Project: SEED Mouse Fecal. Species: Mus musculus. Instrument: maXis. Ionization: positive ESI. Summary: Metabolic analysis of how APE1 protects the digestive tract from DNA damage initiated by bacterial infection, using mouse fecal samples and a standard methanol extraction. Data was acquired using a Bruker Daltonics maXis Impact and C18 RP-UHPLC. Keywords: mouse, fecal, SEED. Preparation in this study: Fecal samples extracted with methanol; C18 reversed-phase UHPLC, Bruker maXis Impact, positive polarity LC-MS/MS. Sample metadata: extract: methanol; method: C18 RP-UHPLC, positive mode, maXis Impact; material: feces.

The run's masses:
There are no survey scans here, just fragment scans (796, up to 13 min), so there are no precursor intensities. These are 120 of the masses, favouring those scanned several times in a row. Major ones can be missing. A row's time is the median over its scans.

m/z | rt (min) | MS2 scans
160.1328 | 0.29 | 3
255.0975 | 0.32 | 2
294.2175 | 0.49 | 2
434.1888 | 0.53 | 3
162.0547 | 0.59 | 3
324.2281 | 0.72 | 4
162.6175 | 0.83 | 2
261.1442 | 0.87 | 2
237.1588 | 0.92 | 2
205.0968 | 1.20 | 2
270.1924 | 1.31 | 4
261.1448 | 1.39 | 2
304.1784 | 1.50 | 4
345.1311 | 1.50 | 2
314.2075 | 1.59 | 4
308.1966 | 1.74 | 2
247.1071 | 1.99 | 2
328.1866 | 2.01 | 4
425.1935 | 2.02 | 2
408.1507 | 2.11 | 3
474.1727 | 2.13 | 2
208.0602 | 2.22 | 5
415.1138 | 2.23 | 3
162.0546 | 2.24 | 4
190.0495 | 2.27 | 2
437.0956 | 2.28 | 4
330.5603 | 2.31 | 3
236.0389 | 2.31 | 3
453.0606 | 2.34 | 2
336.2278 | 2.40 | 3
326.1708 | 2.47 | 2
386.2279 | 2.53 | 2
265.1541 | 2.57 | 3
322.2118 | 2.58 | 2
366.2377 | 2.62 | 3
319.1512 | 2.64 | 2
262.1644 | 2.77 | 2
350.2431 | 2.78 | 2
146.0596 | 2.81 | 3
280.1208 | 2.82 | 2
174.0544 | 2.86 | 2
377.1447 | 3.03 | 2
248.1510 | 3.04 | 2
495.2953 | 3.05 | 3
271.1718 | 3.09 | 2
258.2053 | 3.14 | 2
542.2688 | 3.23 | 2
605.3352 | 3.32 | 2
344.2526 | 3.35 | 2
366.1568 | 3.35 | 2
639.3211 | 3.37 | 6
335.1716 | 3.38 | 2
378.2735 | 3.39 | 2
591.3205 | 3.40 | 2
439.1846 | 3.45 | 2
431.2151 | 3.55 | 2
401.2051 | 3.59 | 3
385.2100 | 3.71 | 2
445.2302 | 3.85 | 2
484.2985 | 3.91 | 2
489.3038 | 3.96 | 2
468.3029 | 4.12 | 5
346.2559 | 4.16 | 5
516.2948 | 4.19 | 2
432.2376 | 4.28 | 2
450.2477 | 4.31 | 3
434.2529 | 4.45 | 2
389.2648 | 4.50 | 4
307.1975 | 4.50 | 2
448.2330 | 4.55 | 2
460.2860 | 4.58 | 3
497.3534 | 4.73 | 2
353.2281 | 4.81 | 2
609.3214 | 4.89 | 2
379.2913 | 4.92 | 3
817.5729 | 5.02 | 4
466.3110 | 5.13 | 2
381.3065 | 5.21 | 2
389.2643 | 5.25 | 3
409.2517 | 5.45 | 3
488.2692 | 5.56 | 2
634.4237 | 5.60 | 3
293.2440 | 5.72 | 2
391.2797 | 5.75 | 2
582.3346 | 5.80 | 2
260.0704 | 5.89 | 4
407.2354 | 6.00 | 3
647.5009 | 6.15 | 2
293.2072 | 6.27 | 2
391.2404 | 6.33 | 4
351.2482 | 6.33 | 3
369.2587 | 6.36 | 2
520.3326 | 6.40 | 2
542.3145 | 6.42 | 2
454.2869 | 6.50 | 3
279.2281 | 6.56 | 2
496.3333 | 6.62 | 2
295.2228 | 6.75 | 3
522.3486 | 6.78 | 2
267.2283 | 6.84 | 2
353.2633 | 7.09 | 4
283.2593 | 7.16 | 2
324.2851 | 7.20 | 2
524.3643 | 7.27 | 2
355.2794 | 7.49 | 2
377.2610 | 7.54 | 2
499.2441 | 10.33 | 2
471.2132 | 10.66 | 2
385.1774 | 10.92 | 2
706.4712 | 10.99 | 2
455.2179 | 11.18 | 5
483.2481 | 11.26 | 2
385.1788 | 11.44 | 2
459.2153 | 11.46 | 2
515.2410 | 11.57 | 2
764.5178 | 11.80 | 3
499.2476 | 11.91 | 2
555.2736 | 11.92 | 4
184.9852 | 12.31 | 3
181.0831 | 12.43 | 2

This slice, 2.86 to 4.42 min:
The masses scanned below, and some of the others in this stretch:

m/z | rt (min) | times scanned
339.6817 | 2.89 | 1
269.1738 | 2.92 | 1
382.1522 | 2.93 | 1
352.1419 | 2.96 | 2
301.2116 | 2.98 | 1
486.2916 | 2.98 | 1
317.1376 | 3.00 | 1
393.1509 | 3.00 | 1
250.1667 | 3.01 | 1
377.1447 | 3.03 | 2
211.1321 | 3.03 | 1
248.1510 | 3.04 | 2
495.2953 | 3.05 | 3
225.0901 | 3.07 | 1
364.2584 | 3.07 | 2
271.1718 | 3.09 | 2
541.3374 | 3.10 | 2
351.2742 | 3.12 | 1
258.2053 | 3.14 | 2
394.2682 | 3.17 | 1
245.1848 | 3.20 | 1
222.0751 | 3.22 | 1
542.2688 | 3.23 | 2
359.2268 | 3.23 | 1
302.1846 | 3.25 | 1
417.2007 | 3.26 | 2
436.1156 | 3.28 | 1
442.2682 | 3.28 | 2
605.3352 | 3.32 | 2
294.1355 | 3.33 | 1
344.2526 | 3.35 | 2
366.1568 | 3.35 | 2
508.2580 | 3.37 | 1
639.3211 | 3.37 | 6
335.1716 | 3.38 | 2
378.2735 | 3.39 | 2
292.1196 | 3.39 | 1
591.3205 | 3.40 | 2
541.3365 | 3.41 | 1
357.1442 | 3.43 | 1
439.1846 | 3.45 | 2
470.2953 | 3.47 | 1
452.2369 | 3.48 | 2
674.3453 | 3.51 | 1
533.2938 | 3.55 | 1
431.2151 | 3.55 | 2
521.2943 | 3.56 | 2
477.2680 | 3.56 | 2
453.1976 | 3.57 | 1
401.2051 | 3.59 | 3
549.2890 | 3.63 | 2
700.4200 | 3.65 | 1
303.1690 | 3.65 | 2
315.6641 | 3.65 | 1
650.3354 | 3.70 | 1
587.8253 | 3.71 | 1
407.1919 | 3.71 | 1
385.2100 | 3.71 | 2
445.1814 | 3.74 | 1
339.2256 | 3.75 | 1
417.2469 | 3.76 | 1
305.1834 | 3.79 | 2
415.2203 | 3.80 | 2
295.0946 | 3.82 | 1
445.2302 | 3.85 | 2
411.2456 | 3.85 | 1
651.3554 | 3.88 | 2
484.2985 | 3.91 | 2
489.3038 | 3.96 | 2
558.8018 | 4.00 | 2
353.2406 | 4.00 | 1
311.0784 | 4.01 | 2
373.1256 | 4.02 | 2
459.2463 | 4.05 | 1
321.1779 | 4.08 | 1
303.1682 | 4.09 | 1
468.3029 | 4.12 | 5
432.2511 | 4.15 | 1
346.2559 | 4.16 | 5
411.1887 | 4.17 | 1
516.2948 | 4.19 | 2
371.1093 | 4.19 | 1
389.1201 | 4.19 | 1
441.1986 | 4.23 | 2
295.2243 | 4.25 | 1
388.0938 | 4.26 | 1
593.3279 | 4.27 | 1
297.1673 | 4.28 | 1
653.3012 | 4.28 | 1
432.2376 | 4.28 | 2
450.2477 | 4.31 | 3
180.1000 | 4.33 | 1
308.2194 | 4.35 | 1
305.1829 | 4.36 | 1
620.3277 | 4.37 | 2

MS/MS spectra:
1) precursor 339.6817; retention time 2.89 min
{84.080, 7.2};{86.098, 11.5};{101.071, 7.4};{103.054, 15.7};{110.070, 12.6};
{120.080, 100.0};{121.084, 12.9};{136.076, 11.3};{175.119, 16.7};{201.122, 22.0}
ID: By mass alone: 136.076 C8H10NO+, 120.080 C8H10N+, 110.070 C5H8N3+, 103.054 C8H7+, 101.071 C4H9N2O+, 84.080 C5H10N+. Possible markers: 120.080 (phenylalanine immonium).

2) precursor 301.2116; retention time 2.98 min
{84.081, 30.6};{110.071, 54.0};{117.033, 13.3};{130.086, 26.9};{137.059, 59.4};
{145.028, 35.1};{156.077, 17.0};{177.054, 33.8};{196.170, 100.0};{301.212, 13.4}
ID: C15H29N2O4+; most likely C15H28N2O4 as [M+H]+. No structure assigned.
Peak formulas, by exact mass:
  301.212 C15H29N2O4+ (precursor)
  196.170 C12H22NO+
  145.028 C9H5O2+
  137.059 C8H9O2+
  130.086 C6H12NO2+
  117.033 C8H5O+
  84.081 C5H10N+
Chance of each structure for C15H28N2O4 [M+H]+:
  CCCCCCC(=O)NCCCCC(NC(C)=O)C(=O)O (in silico) (16%)
  CCCCCCC(=O)NC(CCCCNC(C)=O)C(=O)O (in silico) (3%)
  none of these (81%)

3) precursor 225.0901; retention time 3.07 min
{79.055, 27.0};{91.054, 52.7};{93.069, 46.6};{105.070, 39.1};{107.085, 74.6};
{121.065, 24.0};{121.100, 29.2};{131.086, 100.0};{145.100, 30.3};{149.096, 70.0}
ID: The ion is best explained as C15H13O2+.
Peak formulas, by exact mass:
  121.065 C8H9O+
  105.070 C8H9+
  93.069 C7H9+
  91.054 C7H7+

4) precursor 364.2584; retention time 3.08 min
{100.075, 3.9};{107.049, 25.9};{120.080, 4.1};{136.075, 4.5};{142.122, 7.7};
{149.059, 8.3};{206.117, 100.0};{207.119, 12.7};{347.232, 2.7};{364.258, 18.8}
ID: C20H34N3O3+; most likely C20H33N3O3 as [M+H]+. No structure assigned.
Peak formulas, by exact mass:
  206.117 C12H16NO2+
  149.059 C9H9O2+
  142.122 C8H16NO+
  136.075 C8H10NO+
  120.080 C8H10N+
  107.049 C7H7O+
Chance of each structure for C20H33N3O3 [M+H]+:
  CCCC(=O)NCCCCNCCCNC(=O)CCc1ccc(O)cc1 (in silico) (17%)
  none of these (83%)

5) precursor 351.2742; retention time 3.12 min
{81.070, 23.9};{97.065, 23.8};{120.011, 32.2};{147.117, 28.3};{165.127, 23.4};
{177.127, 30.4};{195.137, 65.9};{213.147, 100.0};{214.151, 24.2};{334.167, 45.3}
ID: By mass alone: 147.117 C11H15+, 97.065 C6H9O+, 81.070 C6H9+.

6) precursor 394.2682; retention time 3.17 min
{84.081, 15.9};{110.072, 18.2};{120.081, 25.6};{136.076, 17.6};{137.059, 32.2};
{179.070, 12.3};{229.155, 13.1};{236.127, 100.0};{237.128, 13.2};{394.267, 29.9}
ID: Formula candidates: C21H36N3O4+ 0.82. Top candidate: [M+H]+ of C21H35N3O4. Assuming C21H36N3O4+: fragment formulas: 236.127 C13H18NO3+, 179.070 C10H11O3+, 137.059 C8H9O2+, 136.076 C8H10NO+, 120.081 C8H10N+, 110.072 C5H8N3+, 84.081 C5H10N+.

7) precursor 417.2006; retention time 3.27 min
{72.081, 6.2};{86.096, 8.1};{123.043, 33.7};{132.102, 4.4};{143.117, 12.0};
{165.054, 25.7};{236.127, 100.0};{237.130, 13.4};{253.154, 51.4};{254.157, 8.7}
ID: C22H29N2O6+; most likely C22H28N2O6 as [M+H]+. No structure assigned.
Peak formulas, by exact mass:
  253.154 C13H21N2O3+
  236.127 C13H18NO3+
  165.054 C9H9O3+
  143.117 C7H15N2O+
  132.102 C6H14NO2+
  123.043 C7H7O2+
  86.096 C5H12N+
  72.081 C4H10N+
Chance of each structure for C22H28N2O6 [M+H]+:
  O=C(CCc1ccc(O)c(O)c1)NCCCCNC(=O)CCc1ccc(O)c(O)c1 (in silico) (21%)
  O=C(CCc1ccc(O)cc1O)NCCCCNC(=O)CCc1ccc(O)cc1O (4%)
  none of these (75%)

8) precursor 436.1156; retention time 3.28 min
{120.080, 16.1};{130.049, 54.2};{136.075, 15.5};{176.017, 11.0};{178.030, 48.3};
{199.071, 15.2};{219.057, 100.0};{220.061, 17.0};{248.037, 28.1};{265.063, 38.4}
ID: By mass alone: 130.049 C5H8NO3+, 120.080 C8H10N+. Possible markers: 120.080 (phenylalanine immonium). Formula candidates: C19H22N3O7S+ 0.26.

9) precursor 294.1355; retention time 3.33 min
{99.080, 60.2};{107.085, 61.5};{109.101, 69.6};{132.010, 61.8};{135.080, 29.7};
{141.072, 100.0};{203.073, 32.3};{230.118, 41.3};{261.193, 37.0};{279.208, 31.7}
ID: Mass differences fit CH2O2 + H2O to 230.118, C3H9NO2 to 203.073. Formula candidates: C12H24NO5S+ 0.62. Top candidate: [M+H]+ of C12H23NO5S. Assuming C12H24NO5S+: assigned product ions: 203.073 C9H15O3S+, 141.072 C8H13S+, 135.080 C9H11O+, 132.010 C4H6NO2S+, 109.101 C8H13+, 107.085 C8H11+, 99.080 C6H11O+.

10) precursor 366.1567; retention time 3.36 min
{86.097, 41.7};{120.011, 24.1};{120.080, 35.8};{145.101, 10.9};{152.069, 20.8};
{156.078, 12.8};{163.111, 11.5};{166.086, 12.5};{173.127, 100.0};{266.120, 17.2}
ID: Level 4: C16H20FN5O4 | [M+H]+.
Peak formulas, by exact mass:
  173.127 C8H17N2O2+
  163.111 C11H15O+
  156.078 C3H11FN3O3+
  120.080 C8H10N+
  86.097 C5H12N+

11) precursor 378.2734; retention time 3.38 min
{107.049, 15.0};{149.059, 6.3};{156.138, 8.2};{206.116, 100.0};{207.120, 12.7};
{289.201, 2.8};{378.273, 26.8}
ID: C21H36N3O3+; most likely C21H35N3O3 as [M+H]+. No structure assigned.
Peak formulas, by exact mass:
  378.273 C21H36N3O3+ (precursor)
  206.116 C12H16NO2+
  156.138 C9H18NO+
  149.059 C9H9O2+
  107.049 C7H7O+
Chance of each structure for C21H35N3O3 [M+H]+:
  CCCCC(=O)NCCCCNCCCNC(=O)CCc1ccc(O)cc1 (in silico) (14%)
  none of these (86%)

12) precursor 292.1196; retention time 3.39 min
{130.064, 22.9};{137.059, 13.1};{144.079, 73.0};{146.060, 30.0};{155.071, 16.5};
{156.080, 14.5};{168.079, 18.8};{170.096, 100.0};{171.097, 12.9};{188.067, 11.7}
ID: By mass alone: 170.096 C12H12N+, 156.080 C11H10N+, 130.064 C9H8N+. Possible markers: 130.064 (indole methylene).

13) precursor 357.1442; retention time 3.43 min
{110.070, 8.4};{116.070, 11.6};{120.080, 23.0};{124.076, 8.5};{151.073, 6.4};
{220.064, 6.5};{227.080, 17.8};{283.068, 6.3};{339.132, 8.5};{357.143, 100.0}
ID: Ion formula probably C19H21N2O5+.
Peak formulas, by exact mass:
  357.143 C19H21N2O5+ (precursor)
  339.132 C19H19N2O4+ (H2O lost)
  227.080 C13H11N2O2+
  220.064 C14H8N2O+•
  120.080 C8H10N+
  116.070 C5H10NO2+

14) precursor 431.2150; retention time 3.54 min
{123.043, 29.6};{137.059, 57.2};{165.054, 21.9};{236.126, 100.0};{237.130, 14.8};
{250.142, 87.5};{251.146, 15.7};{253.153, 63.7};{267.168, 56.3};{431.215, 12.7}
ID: C23H31N2O6+; most likely C23H30N2O6 as [M+H]+. No structure assigned. Likely class: Phenols.
Peak formulas, by exact mass:
  431.215 C23H31N2O6+ (precursor)
  267.168 C14H23N2O3+
  253.153 C13H21N2O3+
  250.142 C14H20NO3+
  236.126 C13H18NO3+
  165.054 C9H9O3+
  137.059 C8H9O2+
  123.043 C7H7O2+
Chance of each structure for C23H30N2O6 [M+H]+:
  COc1cc(CCC(=O)NCCCCNC(=O)CCc2ccc(O)c(O)c2)ccc1O (in silico) (20%)
  COc1ccc(CCC(=O)NCCCCNC(=O)CCc2ccc(O)c(O)c2)cc1O (in silico) (3%)
  none of these (77%)

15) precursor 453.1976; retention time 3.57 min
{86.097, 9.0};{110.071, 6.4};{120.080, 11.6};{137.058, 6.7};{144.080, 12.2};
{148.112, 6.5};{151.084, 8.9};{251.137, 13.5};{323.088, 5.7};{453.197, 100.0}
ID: Comes out with scan 14, and together they fit one molecule, C23H30N2O6, as [M+H]+ there and [M+Na]+ here. The ion is then C23H30N2NaO6+.
Peak formulas, by exact mass:
  453.197 C23H30N2NaO6+ (precursor)
  323.088 C17H16NaO5+
  151.084 C6H12N2NaO+
  148.112 C10H14N+
  144.080 C10H10N+
  137.058 C6H10NaO2+
  120.080 C8H10N+
  86.097 C5H12N+

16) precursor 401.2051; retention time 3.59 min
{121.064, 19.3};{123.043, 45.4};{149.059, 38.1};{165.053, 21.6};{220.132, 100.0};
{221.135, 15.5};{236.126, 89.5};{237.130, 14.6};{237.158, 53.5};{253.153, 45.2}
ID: C22H29N2O5+; most likely C22H28N2O5 as [M+H]+. No structure assigned.
Peak formulas, by exact mass:
  253.153 C13H21N2O3+
  237.158 C13H21N2O2+
  236.126 C13H18NO3+
  220.132 C13H18NO2+
  165.053 C9H9O3+
  149.059 C9H9O2+
  123.043 C7H7O2+
  121.064 C8H9O+
Chance of each structure for C22H28N2O5 [M+H]+:
  O=C(CCc1ccc(O)cc1)NCCCCNC(=O)CCc1ccc(O)c(O)c1 (in silico) (21%)
  none of these (79%)

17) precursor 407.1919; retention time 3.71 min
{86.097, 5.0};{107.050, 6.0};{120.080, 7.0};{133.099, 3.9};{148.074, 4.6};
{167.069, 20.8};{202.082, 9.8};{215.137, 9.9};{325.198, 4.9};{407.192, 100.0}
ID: C22H28N2NaO4+; most likely C22H28N2O4 as [M+Na]+. No structure assigned. Another ion of the same compound would help confirm this.
Peak formulas, by exact mass:
  407.192 C22H28N2NaO4+ (precursor)
  167.069 C9H11O3+
  120.080 C8H10N+
  107.050 C7H7O+

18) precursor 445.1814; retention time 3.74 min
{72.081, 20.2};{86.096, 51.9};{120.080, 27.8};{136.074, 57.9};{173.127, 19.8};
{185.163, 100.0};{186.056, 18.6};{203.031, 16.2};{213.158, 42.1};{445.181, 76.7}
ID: By mass alone: 120.080 C8H10N+, 86.096 C5H12N+, 72.081 C4H10N+. Possible markers: 120.080 (phenylalanine immonium), 86.096 (leucine or isoleucine immonium).

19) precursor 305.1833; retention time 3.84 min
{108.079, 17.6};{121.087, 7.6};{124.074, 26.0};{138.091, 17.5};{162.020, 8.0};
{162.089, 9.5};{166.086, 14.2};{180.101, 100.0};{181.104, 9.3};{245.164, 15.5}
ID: Composition C17H25N2O3+; not identified further.
Peak formulas, by exact mass:
  245.164 C15H21N2O+ (C2H4O2 lost)
  180.101 C10H14NO2+
  166.086 C9H12NO2+
  138.091 C8H12NO+

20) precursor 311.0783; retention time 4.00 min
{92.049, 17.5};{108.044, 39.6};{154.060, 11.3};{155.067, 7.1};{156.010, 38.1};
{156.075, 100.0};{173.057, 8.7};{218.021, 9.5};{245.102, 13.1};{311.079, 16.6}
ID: [M+H]+, C12H14N4O4S, COc1cc(NS(=O)(=O)c2ccc(N)cc2)nc(OC)n1, Sulfadimethoxine [level 2] Ambiguous: Sulfadoxine (COc1ncnc(NS(=O)(=O)c2ccc(N)cc2)c1OC) fits too.
Peak formulas, by exact mass:
  311.079 C12H15N4O4S+ (precursor)
  245.102 C12H13N4O2+ (H2O2S lost)
  218.021 C6H8N3O4S+ (C6H7N lost)
  156.075 C6H10N3O2+
  156.010 C6H6NO2S+
  154.060 C6H8N3O2+
  108.044 C6H6NO+
  92.049 C6H6N+

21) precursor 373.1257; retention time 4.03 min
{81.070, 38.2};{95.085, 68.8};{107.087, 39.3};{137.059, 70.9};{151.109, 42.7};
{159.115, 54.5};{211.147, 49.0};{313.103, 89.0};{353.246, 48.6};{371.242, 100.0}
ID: Ion formula probably C20H21O7+. This scan alone may not settle the call. Some main peaks are unassigned, so the spectrum may be mixed.

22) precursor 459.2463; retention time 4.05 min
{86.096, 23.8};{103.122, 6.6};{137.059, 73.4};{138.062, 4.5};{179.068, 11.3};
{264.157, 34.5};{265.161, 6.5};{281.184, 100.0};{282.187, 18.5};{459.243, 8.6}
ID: C25H35N2O6+; most likely C25H34N2O6 as [M+H]+. No structure assigned. Likely class: Phenols.
Peak formulas, by exact mass:
  459.243 C25H35N2O6+ (precursor)
  281.184 C15H25N2O3+
  137.059 C8H9O2+
  103.122 C5H15N2+
  86.096 C5H12N+
Chance of each structure for C25H34N2O6 [M+H]+:
  COc1cc(CCC(=O)NCCCCCNC(=O)CCc2ccc(O)c(OC)c2)ccc1O (in silico) (18%)
  COc1ccc(CCC(=O)NCCCCCNC(=O)CCc2ccc(OC)c(O)c2)cc1O (in silico) (3%)
  none of these (79%)

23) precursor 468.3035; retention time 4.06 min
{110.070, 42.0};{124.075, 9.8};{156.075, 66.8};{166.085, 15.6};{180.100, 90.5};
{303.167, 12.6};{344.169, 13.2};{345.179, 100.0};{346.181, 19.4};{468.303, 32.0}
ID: C24H42N3O6+; most likely C24H41N3O6 as [M+H]+. No structure assigned. This scan alone may not settle the call.
Peak formulas, by exact mass:
  468.303 C24H42N3O6+ (precursor)
  180.100 C10H14NO2+
  166.085 C9H12NO2+
  156.075 C6H10N3O2+
  124.075 C7H10NO+
  110.070 C5H8N3+

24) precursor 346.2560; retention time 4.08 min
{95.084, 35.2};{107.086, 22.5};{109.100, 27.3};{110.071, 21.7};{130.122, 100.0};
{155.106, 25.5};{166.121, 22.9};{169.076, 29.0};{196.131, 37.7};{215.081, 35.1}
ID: Ion formula probably C18H36NO5+. This scan alone may not settle the call.
Peak formulas, by exact mass:
  166.121 C10H16NO+
  155.106 C9H15O2+
  109.100 C8H13+

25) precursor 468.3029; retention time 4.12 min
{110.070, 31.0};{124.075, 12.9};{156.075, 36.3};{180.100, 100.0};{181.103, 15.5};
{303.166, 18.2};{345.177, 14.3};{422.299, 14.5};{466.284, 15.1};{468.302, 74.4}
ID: Ion formula probably C24H42N3O6+.
Peak formulas, by exact mass:
  468.302 C24H42N3O6+ (precursor)
  422.299 C23H40N3O4+ (CH2O2 lost)
  180.100 C10H14NO2+
  124.075 C7H10NO+
  110.070 C5H8N3+

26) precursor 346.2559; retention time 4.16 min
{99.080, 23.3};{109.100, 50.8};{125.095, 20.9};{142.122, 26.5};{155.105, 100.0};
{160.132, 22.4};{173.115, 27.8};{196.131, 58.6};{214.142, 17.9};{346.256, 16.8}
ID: C18H36NO5+; most likely C18H35NO5 as [M+H]+. No structure assigned.
Peak formulas, by exact mass:
  346.256 C18H36NO5+ (precursor)
  214.142 C11H20NO3+
  173.115 C9H17O3+
  160.132 C8H18NO2+
  142.122 C8H16NO+
  125.095 C8H13O+
  109.100 C8H13+
  99.080 C6H11O+

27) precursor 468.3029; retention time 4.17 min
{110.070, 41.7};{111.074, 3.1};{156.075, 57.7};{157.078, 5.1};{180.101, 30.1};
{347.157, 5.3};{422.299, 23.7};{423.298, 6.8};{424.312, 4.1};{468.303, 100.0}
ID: Ion formula probably C24H42N3O6+. This scan alone may not settle the call.
Peak formulas, by exact mass:
  468.303 C24H42N3O6+ (precursor)
  422.299 C23H40N3O4+ (CH2O2 lost)
  180.101 C10H14NO2+
  110.070 C5H8N3+

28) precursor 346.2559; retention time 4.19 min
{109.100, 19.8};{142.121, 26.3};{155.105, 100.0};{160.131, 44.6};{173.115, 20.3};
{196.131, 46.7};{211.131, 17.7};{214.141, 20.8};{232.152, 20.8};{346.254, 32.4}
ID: Ion formula probably C18H36NO5+. Another ion of the same compound would help confirm this.

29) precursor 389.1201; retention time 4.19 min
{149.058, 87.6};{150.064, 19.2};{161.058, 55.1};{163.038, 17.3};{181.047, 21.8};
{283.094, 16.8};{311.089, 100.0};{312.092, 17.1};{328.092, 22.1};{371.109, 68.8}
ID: C20H21O8+; most likely C20H20O8 as [M+H]+. No structure assigned.
Peak formulas, by exact mass:
  371.109 C20H19O7+ (H2O lost)
  328.092 C18H16O6+•
  311.089 C18H15O5+ (C2H6O3 lost)
  283.094 C17H15O4+
  163.038 C9H7O3+
  161.058 C10H9O2+
  149.058 C9H9O2+

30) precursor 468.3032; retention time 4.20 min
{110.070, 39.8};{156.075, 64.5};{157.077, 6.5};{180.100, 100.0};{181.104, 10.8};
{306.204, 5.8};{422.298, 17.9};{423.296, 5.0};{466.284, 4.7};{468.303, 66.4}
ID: Ion formula probably C24H42N3O6+. This scan alone may not settle the call.
Peak formulas, by exact mass:
  468.303 C24H42N3O6+ (precursor)
  422.298 C23H40N3O4+ (CH2O2 lost)
  306.204 C18H28NO3+
  180.100 C10H14NO2+
  110.070 C5H8N3+

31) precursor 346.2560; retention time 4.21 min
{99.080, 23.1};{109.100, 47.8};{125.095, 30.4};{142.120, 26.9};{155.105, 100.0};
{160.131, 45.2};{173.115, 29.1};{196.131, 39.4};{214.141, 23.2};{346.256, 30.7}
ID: C18H36NO5+; most likely C18H35NO5 as [M+H]+. No structure assigned.
Peak formulas, by exact mass:
  346.256 C18H36NO5+ (precursor)
  155.105 C9H15O2+
  125.095 C8H13O+
  109.100 C8H13+
  99.080 C6H11O+

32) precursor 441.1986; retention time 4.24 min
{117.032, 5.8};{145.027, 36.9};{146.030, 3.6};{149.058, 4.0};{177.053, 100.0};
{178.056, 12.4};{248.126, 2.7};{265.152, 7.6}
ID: Composition C24H29N2O6+; not identified further. This scan alone may not settle the call. Some main peaks are unassigned, so the spectrum may be mixed.

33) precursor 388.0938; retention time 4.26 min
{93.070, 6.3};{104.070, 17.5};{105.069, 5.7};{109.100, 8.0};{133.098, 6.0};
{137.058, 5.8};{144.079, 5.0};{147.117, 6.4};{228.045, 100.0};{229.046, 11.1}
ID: By mass alone: 147.117 C11H15+, 144.079 C10H10N+, 109.100 C8H13+, 105.069 C8H9+, 104.070 C4H10NO2+, 93.070 C7H9+.

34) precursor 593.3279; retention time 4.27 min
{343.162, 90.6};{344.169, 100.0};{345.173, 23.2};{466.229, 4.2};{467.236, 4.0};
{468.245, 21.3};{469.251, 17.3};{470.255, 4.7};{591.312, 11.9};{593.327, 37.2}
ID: C33H45N4O6+; most likely C33H44N4O6 as [M+H]+. No structure assigned. Likely class: Tetrapyrroles and derivatives.
Peak formulas, by exact mass:
  593.327 C33H45N4O6+ (precursor)
  468.245 C26H34N3O5+
  466.229 C26H32N3O5+
  344.169 C14H24N4O6+•
  343.162 C19H23N2O4+
Chance of each structure for C33H44N4O6 [M+H]+:
  CCC1=C(C)C(Cc2[nH]c(C=C3N=C(CC4NC(=O)C(C)C4CC)C(C)=C3CCC(=O)O)c(CCC(=O)O)c2C)NC1=O (in silico) (16%)
  none of these (84%)

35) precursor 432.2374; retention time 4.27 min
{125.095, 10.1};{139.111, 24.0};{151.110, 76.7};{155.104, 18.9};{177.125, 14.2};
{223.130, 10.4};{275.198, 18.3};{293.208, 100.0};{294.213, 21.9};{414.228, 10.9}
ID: Mass differences fit H2O to 414.228.

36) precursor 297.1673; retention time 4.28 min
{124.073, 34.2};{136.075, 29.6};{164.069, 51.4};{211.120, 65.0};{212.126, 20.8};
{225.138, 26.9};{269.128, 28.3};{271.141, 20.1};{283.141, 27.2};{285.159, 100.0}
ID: Unassigned.

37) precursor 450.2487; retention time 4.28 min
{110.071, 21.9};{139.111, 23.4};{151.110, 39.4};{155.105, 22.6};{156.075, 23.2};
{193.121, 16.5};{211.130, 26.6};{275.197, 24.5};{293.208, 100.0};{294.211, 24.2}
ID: By mass alone: 110.071 C5H8N3+. Possible markers: 110.071 (histidine immonium).

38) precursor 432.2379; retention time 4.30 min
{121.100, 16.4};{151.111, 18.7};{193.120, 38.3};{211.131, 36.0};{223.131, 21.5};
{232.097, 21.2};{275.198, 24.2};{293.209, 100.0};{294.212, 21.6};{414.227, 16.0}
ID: Ion formula probably C21H38NO6S+.
Peak formulas, by exact mass:
  293.209 C18H29O3+
  232.097 C13H14NO3+
  223.131 C13H19O3+
  151.111 C10H15O+
  121.100 C9H13+

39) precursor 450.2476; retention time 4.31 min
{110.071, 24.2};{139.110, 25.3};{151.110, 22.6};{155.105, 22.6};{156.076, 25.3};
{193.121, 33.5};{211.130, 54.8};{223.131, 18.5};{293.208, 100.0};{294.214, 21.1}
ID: By mass alone: 156.076 C6H10N3O2+, 110.071 C5H8N3+. Possible markers: 110.071 (histidine immonium).

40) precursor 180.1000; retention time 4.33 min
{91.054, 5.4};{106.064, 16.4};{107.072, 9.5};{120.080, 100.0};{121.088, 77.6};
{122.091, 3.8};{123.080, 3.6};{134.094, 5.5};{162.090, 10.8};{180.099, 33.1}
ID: C10H14NO2+; most likely C10H13NO2 as [M+H]+. No structure assigned. Likely class: Pyridines and derivatives.
Peak formulas, by exact mass:
  180.099 C10H14NO2+ (precursor)
  162.090 C10H12NO+ (H2O lost)
  121.088 C8H11N+•
  120.080 C8H10N+ (C2H4O2 lost)
  91.054 C7H7+ (C3H7NO2 lost)

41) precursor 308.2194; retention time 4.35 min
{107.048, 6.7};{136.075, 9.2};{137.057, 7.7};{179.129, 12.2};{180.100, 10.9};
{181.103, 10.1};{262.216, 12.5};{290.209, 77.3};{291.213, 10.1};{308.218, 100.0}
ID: Mass differences fit H2O to 290.209. Formula candidates: C18H30NO3+ 0.87. Top candidate: [M+H]+ of C18H29NO3. Assuming C18H30NO3+: assigned ions: 290.209 C18H28NO2+, 262.216 C17H28NO+, 136.075 C8H10NO+, 107.048 C7H7O+.

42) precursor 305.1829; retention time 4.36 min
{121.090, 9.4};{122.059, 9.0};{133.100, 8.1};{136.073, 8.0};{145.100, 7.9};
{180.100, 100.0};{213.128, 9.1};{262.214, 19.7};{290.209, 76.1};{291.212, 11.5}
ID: By mass alone: 145.100 C11H13+.

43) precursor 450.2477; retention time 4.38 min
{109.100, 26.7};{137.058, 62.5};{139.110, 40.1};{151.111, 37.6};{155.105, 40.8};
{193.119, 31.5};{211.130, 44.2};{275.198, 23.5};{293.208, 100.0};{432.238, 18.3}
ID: Mass differences fit H2O to 432.238.

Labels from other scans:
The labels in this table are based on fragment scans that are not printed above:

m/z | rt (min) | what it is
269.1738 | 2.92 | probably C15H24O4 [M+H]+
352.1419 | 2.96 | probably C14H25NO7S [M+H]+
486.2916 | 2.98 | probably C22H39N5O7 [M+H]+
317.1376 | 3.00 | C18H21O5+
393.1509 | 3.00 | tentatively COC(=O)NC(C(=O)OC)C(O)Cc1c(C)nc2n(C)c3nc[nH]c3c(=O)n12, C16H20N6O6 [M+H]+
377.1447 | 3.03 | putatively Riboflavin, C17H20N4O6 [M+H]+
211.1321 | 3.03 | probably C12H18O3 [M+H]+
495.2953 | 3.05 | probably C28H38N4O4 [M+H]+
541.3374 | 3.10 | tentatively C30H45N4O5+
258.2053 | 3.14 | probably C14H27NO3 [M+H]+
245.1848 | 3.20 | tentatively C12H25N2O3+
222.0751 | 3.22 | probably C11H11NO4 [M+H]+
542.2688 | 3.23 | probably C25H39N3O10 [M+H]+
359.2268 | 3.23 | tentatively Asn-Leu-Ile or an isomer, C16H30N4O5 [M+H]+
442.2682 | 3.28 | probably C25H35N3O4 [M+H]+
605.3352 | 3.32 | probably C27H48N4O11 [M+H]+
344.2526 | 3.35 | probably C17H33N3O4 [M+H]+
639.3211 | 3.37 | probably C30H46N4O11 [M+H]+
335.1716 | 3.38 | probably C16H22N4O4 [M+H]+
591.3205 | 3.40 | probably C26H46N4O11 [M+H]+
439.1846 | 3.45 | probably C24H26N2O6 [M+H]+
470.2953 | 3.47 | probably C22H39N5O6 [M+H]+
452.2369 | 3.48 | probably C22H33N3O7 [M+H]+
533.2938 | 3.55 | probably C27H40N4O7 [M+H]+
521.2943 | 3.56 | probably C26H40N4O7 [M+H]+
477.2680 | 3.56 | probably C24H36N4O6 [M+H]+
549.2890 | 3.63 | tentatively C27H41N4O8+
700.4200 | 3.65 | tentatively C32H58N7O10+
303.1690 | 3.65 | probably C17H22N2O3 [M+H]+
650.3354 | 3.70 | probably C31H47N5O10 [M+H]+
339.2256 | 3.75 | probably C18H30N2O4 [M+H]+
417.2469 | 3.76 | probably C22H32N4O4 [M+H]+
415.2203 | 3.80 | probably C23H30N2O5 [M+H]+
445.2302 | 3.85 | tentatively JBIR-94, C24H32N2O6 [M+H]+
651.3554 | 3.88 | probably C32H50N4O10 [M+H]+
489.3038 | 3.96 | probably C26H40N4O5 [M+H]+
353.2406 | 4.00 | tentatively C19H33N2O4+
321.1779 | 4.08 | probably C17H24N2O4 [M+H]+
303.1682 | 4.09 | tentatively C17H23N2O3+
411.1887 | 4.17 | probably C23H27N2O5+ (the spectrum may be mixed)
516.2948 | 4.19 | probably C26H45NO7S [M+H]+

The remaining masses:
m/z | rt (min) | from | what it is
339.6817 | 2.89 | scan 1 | unassigned
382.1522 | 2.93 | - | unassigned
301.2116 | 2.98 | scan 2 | probably C15H28N2O4 [M+H]+
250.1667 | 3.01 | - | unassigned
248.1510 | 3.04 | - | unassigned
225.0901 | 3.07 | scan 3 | C15H13O2+
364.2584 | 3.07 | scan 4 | probably C20H33N3O3 [M+H]+
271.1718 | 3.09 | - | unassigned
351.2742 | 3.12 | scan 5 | unassigned
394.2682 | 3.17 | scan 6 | unassigned
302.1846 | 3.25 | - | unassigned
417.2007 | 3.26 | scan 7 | probably C22H28N2O6 [M+H]+
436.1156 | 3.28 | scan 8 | unassigned
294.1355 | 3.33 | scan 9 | unassigned
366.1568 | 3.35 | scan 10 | probably C16H20FN5O4 [M+H]+
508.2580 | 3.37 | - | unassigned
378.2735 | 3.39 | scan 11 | probably C21H35N3O3 [M+H]+
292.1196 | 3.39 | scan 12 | unassigned
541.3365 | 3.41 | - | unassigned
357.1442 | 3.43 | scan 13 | tentatively C19H21N2O5+
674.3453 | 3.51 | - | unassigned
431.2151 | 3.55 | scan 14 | probably C23H30N2O6 [M+H]+
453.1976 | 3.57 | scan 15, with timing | probably [M+Na]+ of the molecule that gives 431.2151 (C23H30N2O6)
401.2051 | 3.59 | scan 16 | probably C22H28N2O5 [M+H]+
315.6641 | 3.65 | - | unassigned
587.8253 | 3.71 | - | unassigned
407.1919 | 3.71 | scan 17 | probably C22H28N2O4 [M+Na]+
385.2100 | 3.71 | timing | probably [M+H]+ of the molecule that gives 407.1919 (C22H28N2O4)
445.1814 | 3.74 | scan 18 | unassigned
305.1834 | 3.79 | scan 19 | C17H25N2O3+
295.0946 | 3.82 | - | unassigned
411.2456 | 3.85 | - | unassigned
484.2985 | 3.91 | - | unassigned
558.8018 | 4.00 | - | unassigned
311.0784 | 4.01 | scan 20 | putatively Sulfadimethoxine or an isomer, C12H14N4O4S [M+H]+, often an added standard
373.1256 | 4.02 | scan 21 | tentatively C20H21O7+ (the spectrum may be mixed)
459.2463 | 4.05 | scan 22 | probably C25H34N2O6 [M+H]+
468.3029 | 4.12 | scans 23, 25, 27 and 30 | probably C24H41N3O6 [M+H]+
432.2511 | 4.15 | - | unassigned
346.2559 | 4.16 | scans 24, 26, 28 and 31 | probably C18H35NO5 [M+H]+
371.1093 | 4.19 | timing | probably [M+H-H2O]+ of the molecule that gives 389.1201 (C20H20O8)
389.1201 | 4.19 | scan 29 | probably C20H20O8 [M+H]+
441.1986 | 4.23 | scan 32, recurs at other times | probably C24H29N2O6+ (the spectrum may be mixed) (perhaps background, or a peak's tail)
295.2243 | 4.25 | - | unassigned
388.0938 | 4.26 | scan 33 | unassigned
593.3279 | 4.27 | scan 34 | probably C33H44N4O6 [M+H]+
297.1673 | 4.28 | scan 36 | unassigned
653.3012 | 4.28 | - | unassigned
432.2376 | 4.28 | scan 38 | tentatively C21H38NO6S+
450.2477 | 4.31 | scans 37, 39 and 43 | unassigned
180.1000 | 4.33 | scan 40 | probably C10H13NO2 [M+H]+
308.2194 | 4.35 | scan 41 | unassigned
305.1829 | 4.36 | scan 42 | unassigned
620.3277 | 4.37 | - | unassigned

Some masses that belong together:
- At 3.55 min, 2 masses probably come from one molecule, C23H30N2O6: 431.2151 [M+H]+ and 453.1976 [M+Na]+.
- At 3.71 min, 2 masses probably come from one molecule, C22H28N2O4: 407.1919 [M+Na]+ and 385.2100 [M+H]+.
- At 4.19 min, 2 masses probably come from one molecule, C20H20O8: 389.1201 [M+H]+ and 371.1093 [M+H-H2O]+.